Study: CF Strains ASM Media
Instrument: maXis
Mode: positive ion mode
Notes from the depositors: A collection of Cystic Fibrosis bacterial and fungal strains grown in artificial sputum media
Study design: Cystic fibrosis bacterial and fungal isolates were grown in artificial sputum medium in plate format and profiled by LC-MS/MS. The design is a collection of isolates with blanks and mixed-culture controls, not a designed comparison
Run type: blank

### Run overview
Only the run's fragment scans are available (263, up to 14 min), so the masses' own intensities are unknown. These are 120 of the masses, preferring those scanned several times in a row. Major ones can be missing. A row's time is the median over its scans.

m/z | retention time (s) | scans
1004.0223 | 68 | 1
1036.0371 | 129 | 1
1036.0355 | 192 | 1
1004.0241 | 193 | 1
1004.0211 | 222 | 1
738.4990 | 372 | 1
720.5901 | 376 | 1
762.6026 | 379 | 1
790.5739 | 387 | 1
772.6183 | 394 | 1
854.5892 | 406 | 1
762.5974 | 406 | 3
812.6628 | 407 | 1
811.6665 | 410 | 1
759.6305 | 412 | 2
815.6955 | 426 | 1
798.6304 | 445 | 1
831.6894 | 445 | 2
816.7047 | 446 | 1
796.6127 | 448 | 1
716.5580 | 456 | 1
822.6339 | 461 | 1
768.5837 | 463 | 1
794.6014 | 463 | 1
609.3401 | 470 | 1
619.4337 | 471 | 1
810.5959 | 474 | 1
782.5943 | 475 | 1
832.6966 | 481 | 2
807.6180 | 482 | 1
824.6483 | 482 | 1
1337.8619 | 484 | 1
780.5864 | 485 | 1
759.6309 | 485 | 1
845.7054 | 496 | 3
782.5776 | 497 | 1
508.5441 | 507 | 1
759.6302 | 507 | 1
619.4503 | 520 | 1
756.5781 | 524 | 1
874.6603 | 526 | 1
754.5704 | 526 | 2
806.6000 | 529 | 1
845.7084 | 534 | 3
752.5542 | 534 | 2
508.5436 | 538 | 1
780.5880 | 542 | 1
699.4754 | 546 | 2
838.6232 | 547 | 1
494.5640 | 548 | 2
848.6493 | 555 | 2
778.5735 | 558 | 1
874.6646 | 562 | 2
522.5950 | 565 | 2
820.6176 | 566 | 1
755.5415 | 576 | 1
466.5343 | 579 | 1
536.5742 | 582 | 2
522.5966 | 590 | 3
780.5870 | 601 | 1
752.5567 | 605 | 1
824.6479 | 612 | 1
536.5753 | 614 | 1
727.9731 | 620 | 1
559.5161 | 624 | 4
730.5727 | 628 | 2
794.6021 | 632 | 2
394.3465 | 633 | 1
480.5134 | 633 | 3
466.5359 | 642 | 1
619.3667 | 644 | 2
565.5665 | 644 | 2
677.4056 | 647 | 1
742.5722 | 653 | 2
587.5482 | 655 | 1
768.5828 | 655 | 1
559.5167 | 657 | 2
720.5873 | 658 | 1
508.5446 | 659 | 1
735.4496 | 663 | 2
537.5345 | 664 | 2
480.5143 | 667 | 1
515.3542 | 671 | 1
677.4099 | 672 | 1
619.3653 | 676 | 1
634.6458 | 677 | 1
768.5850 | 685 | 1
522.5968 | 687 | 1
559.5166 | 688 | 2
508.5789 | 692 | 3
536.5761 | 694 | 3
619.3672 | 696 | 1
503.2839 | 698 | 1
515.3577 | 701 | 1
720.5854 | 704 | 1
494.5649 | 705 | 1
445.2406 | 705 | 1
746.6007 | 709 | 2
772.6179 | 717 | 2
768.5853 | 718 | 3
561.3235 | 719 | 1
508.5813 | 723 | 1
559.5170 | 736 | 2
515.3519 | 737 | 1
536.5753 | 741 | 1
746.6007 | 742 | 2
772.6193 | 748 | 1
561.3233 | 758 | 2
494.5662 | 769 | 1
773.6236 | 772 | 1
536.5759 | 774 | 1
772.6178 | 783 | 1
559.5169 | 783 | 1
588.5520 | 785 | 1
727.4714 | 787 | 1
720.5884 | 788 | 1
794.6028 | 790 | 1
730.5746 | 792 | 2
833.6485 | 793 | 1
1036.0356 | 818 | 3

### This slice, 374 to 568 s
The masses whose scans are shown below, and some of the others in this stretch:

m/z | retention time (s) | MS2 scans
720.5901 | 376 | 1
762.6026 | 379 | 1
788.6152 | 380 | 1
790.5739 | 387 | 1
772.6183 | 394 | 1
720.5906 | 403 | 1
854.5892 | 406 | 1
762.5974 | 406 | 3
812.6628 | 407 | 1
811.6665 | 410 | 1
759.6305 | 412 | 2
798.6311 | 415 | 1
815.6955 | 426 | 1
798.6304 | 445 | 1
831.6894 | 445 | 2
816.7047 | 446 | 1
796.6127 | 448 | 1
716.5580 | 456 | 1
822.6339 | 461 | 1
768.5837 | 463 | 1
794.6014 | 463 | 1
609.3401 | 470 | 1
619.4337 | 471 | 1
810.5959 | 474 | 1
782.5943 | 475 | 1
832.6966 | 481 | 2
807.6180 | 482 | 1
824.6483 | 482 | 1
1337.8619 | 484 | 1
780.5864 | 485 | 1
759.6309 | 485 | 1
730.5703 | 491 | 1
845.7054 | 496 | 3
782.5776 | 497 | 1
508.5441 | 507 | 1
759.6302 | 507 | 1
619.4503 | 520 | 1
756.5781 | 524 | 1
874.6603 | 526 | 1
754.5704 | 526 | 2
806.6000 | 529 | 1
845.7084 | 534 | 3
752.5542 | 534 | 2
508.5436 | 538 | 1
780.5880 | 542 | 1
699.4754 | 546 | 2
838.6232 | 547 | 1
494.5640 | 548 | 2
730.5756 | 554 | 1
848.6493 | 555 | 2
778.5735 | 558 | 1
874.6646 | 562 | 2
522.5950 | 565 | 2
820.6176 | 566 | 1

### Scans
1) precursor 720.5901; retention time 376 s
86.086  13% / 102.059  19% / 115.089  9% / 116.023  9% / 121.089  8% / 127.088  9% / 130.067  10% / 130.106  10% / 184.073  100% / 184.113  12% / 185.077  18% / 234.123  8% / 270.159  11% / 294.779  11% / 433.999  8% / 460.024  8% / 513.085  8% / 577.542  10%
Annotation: ether phosphatidylcholine; PC O-32:0; C40H82NO7P; [M+H]+.
Peaks:
184.113 C13H14N+

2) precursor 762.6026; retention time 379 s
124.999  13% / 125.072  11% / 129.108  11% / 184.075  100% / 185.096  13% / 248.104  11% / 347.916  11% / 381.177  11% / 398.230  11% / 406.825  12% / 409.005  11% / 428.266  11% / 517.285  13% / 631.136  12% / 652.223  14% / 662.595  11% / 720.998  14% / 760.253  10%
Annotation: Lipid: PC 34:0 (C42H84NO8P, [M+H]+).
Peaks:
124.999 C2H6O4P+
185.096 C13H13O+
248.104 C10H19NO4P+

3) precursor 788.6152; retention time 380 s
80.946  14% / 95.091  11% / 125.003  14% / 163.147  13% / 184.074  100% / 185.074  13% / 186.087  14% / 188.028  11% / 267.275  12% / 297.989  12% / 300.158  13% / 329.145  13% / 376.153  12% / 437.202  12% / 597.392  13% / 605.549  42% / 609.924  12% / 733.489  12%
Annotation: phosphatidylcholine; PC 36:1; C44H86NO8P; [M+H]+. Sum composition; the individual chains are not resolved.
Peaks:
163.147 C12H19+
605.549 C39H73O4+ loss of C5H14NO4P

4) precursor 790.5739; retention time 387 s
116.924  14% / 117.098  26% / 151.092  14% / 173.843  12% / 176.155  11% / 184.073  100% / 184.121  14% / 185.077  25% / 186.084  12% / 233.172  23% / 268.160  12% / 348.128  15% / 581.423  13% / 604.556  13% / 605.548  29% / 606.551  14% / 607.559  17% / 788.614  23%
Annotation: ether phosphatidylcholine; PC O-38:7; C46H80NO7P; [M+H]+. Only the total of carbons and double bonds is known.
Peaks:
605.548 C39H73O4+ loss of C7H8NO3P

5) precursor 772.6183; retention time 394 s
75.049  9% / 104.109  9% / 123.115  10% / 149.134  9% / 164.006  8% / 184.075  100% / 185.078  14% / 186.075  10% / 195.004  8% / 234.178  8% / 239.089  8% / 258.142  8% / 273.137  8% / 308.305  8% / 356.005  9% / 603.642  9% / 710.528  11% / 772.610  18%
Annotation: [M+H]+ of PC O-36:2, C44H86NO7P (rule-based lipid annotation). Sum composition; the individual chains are not resolved.
Peaks:
186.075 C8H12NO4+
195.004 C5H8O6P+
603.642 C42H83O+ loss of C2H4NO6P

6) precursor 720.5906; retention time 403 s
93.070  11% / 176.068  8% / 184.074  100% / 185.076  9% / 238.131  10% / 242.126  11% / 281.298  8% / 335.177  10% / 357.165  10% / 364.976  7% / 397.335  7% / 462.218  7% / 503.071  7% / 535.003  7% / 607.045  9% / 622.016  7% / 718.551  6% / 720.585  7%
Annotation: Level 3: PC O-32:0 | C40H82NO7P | [M+H]+.
Peaks:
93.070 C7H9+
335.177 C19H28O3P+
397.335 C24H45O4+
720.585 C40H83NO7P+ (precursor)

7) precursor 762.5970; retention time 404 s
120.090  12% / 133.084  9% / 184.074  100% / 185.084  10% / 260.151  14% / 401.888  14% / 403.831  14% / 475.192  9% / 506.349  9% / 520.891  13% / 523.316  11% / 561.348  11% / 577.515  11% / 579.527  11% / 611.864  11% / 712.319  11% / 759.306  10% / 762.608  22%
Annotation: [M+H]+ of PC 34:0, C42H84NO8P (rule-based lipid annotation).
Peaks:
260.151 C12H22NO5+
577.515 C37H69O4+
762.608 C42H85NO8P+ (precursor)

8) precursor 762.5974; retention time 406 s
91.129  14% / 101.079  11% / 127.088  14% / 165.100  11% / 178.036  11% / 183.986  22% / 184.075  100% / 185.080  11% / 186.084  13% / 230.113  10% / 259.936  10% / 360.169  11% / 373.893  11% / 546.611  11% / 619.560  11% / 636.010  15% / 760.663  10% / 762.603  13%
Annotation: Level 3: PC 34:0 | C42H84NO8P | [M+H]+.
Peaks:
230.113 C7H21NO5P+
762.603 C42H85NO8P+ (precursor)

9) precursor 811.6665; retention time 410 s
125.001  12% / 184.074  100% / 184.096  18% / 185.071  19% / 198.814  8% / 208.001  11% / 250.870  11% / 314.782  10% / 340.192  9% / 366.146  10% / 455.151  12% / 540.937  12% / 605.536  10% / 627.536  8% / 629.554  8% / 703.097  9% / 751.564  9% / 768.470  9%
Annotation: Level 3: SM 42:3;O2 | C47H91N2O6P | [M+H]+.
Peaks:
125.001 C2H6O4P+
184.096 C9H14NO3+
208.001 C5H7NO6P+
340.192 C21H26NO3+
605.536 C34H74N2O4P+

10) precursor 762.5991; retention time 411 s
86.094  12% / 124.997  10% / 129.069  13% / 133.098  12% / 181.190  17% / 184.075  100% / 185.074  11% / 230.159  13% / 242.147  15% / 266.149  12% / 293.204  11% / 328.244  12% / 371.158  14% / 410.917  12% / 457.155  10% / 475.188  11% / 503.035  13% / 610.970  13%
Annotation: phosphatidylcholine; PC 34:0; C42H84NO8P; [M+H]+.
Peaks:
129.069 C10H9+

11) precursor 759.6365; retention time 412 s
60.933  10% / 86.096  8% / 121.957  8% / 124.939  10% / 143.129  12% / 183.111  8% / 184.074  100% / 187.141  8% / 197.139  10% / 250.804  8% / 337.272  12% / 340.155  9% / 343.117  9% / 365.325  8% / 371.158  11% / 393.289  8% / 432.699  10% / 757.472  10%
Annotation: Lipid: SM 38:1;O2 (C43H87N2O6P, [M+H]+).
Peaks:
86.096 C5H12N+

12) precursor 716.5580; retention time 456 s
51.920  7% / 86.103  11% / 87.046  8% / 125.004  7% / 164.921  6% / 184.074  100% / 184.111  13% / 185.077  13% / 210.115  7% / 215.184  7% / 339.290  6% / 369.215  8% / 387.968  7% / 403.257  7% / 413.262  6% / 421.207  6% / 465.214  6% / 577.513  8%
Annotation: Lipid: PC O-32:2 (C40H78NO7P, [M+H]+).
Peaks:
339.290 C21H39O3+

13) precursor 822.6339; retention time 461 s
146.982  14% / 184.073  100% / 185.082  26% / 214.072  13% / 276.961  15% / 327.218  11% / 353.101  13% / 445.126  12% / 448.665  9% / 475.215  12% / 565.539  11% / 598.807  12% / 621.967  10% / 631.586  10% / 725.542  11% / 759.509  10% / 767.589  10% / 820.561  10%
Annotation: Best ion formula, uncertain: C46H90NNaO7P+. Another ion of the same compound would help confirm this. Estimated probability 0.65.
Peaks:
146.982 C2H5NaO4P+
185.082 C9H13O4+
725.542 C40H79NaO7P+ loss of C6H11N

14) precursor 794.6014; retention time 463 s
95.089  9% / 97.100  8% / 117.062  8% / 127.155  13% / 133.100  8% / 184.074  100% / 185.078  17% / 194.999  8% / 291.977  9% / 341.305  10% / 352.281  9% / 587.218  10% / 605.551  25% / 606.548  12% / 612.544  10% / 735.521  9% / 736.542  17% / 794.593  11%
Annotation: Fragments with one fitting formula: 97.100 C7H13+.

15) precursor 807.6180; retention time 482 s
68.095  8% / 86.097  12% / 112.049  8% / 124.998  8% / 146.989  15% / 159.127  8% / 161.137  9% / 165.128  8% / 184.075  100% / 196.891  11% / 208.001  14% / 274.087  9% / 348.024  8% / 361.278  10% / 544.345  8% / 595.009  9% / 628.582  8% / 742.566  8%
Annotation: Fragments with one fitting formula: 165.128 C11H17O+, 112.049 C4H6N3O+, 86.097 C5H12N+.

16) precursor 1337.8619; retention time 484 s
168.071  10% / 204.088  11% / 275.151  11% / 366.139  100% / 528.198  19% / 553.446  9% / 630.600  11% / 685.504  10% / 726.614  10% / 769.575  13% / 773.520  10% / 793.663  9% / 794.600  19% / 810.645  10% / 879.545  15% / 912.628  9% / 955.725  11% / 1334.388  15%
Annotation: Best ion formula, uncertain: C68H125N2O23+. Estimated probability 0.57.
Peaks:
204.088 C8H14NO5+
366.139 C14H24NO10+
879.545 C43H79N2O16+
912.628 C46H90NO16+
Possible structures for C68H124N2O23 [M+H]+ (probability):
Gb4Cer d18:1/24:1, CCCCCCCCC=CCCCCCCCCCCCCCC(=O)NC(COC1OC(CO)C(OC2OC(CO)C(OC3OC(CO)C(O)C(OC4OC(CO)C(O)C(O)C4NC(C)=O)C3O)C(O)C2O)C(O)C1O)C(O)C=CCCCCCCCCCCCCC 0.06
GA1 d18:1/24:1, CCCCCCCCC=CCCCCCCCCCCCCCC(=O)NC(COC1OC(CO)C(OC2OC(CO)C(OC3OC(CO)C(O)C(OC4OC(CO)C(O)C(O)C4O)C3NC(C)=O)C(O)C2O)C(O)C1O)C(O)C=CCCCCCCCCCCCCC 0.05
not listed 0.89

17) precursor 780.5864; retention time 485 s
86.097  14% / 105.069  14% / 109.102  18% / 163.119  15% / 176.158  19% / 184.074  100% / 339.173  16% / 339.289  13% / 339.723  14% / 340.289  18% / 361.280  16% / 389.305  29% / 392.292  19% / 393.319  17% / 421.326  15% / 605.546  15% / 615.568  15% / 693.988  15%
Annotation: Best ion formula, uncertain: C45H83NO7P+. Estimated probability 0.56.
Peaks:
86.097 C5H12N+
105.069 C8H9+
109.102 C8H13+
339.289 C21H39O3+
389.305 C25H41O3+

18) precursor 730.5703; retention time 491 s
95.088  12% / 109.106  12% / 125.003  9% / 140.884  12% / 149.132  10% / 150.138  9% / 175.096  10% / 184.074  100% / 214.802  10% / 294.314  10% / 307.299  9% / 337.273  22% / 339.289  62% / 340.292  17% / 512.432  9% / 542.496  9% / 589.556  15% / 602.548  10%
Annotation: Best ion formula, uncertain: C41H81NO7P+. Estimated probability 0.57.
Peaks:
149.132 C11H17+
175.096 C8H15O4+
294.314 C20H40N+
307.299 C21H39O+
337.273 C21H37O3+
339.289 C21H39O3+
589.556 C39H73O3+ loss of C2H8NO4P

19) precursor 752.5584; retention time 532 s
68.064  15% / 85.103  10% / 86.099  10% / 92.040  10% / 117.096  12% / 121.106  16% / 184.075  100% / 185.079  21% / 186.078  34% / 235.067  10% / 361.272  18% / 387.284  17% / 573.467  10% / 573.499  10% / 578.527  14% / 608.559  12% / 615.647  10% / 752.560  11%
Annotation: Best ion formula, uncertain: C43H79NO7P+. Estimated probability 0.74.
Peaks:
85.103 C6H13+
186.078 C8H12NO4+
361.272 C23H37O3+
608.559 C38H74NO4+ loss of C5H5O3P
752.560 C43H79NO7P+ (precursor)

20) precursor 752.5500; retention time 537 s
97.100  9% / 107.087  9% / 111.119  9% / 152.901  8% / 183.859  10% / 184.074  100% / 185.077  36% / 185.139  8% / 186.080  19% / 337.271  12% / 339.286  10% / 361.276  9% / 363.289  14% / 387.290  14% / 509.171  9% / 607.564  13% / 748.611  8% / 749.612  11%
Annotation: Fragments with one fitting formula: 97.100 C7H13+.

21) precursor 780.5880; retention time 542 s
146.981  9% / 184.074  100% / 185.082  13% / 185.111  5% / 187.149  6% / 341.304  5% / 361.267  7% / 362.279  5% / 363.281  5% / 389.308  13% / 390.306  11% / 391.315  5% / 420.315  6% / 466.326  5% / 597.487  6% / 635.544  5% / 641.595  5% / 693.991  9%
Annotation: Best ion formula, uncertain: C45H83NO7P+.
Peaks:
185.082 C9H13O4+
187.149 C14H19+
341.304 C21H41O3+
466.326 C23H49NO6P+
635.544 C43H71O3+

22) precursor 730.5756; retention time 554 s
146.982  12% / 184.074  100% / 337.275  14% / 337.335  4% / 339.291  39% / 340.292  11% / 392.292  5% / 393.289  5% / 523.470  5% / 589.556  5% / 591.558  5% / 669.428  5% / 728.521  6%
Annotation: Composition C41H81NO7P+; not identified further. Estimated probability 1.00.
Peaks:
337.275 C21H37O3+
339.291 C21H39O3+
523.470 C33H63O4+
589.556 C39H73O3+ loss of C2H8NO4P

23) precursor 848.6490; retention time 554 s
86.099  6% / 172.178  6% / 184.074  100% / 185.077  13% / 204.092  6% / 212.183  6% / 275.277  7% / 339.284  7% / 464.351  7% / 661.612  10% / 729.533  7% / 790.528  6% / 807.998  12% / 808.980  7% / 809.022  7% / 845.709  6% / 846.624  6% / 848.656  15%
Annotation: Level 3: PC O-42:6 | C50H90NO7P | [M+H]+.
Peaks:
661.612 C43H81O4+ loss of C7H10NO3P
848.656 C50H91NO7P+ (precursor)

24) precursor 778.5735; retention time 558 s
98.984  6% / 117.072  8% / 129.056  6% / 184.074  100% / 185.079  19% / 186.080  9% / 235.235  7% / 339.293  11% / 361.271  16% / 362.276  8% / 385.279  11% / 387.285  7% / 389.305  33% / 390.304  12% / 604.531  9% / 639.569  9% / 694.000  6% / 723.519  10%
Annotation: Best ion formula, uncertain: C45H81NO7P+. Estimated probability 0.74.
Peaks:
98.984 H4O4P+
129.056 C6H9O3+
389.305 C25H41O3+
604.531 C38H70NO4+ loss of C7H11O3P
639.569 C43H75O3+ loss of C2H6NO4P

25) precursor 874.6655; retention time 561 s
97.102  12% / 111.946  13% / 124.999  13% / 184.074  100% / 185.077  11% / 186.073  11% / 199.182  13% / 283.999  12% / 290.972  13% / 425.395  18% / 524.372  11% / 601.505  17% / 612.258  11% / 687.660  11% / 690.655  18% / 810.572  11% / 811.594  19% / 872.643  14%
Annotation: Lipid: PC O-44:7 (C52H92NO7P, [M+H]+).
Peaks:
97.102 C7H13+
124.999 C2H6O4P+
811.594 C50H84O6P+

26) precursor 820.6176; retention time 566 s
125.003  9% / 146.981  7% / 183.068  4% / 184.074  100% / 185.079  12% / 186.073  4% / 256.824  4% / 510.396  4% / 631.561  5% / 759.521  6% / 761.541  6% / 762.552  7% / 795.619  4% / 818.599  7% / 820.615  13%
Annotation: Probably PC O-40:6, C48H86NO7P, as [M+H]+. Estimated probability 0.74.

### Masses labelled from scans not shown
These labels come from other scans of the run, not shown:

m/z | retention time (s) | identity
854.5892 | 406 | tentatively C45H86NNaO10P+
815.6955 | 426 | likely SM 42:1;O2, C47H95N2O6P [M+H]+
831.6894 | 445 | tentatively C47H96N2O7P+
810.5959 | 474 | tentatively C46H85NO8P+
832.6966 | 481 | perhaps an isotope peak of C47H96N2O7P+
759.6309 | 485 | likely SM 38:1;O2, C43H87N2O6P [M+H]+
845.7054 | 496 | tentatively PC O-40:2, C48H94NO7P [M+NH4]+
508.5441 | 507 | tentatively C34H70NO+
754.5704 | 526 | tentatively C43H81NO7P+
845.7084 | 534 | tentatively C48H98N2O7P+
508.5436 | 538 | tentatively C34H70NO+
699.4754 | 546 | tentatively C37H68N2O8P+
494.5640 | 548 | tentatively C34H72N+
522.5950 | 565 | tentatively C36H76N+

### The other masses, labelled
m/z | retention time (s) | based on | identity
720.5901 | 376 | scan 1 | PC O-32:0, C40H82NO7P [M+H]+
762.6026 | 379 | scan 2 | PC 34:0, C42H84NO8P [M+H]+
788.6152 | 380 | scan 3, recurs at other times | PC 36:1, C44H86NO8P [M+H]+ (perhaps background, or a peak's tail)
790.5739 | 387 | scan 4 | PC O-38:7, C46H80NO7P [M+H]+
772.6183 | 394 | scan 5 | PC O-36:2, C44H86NO7P [M+H]+
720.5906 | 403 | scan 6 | PC O-32:0, C40H82NO7P [M+H]+
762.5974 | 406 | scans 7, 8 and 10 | PC 34:0, C42H84NO8P [M+H]+
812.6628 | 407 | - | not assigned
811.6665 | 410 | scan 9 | SM 42:3;O2, C47H91N2O6P [M+H]+
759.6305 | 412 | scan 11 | SM 38:1;O2, C43H87N2O6P [M+H]+
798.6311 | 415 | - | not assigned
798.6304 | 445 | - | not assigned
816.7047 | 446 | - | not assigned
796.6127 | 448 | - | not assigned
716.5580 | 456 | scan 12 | PC O-32:2, C40H78NO7P [M+H]+
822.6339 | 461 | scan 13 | tentatively C46H90NNaO7P+
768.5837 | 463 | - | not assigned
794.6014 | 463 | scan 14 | not assigned
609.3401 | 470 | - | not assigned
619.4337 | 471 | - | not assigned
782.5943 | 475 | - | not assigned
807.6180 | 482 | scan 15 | not assigned
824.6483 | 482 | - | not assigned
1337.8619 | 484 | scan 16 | tentatively C68H125N2O23+
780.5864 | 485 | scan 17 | tentatively C45H83NO7P+
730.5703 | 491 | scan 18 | tentatively C41H81NO7P+
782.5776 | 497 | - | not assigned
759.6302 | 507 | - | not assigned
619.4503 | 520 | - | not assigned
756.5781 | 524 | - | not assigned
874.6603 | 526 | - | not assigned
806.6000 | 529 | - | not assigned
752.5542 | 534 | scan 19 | tentatively C43H79NO7P+
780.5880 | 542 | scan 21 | tentatively C45H83NO7P+
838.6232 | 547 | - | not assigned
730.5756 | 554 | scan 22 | C41H81NO7P+
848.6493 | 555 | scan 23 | PC O-42:6, C50H90NO7P [M+H]+
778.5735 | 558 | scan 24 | tentatively C45H81NO7P+
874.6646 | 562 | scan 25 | PC O-44:7, C52H92NO7P [M+H]+
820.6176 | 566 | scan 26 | likely PC O-40:6, C48H86NO7P [M+H]+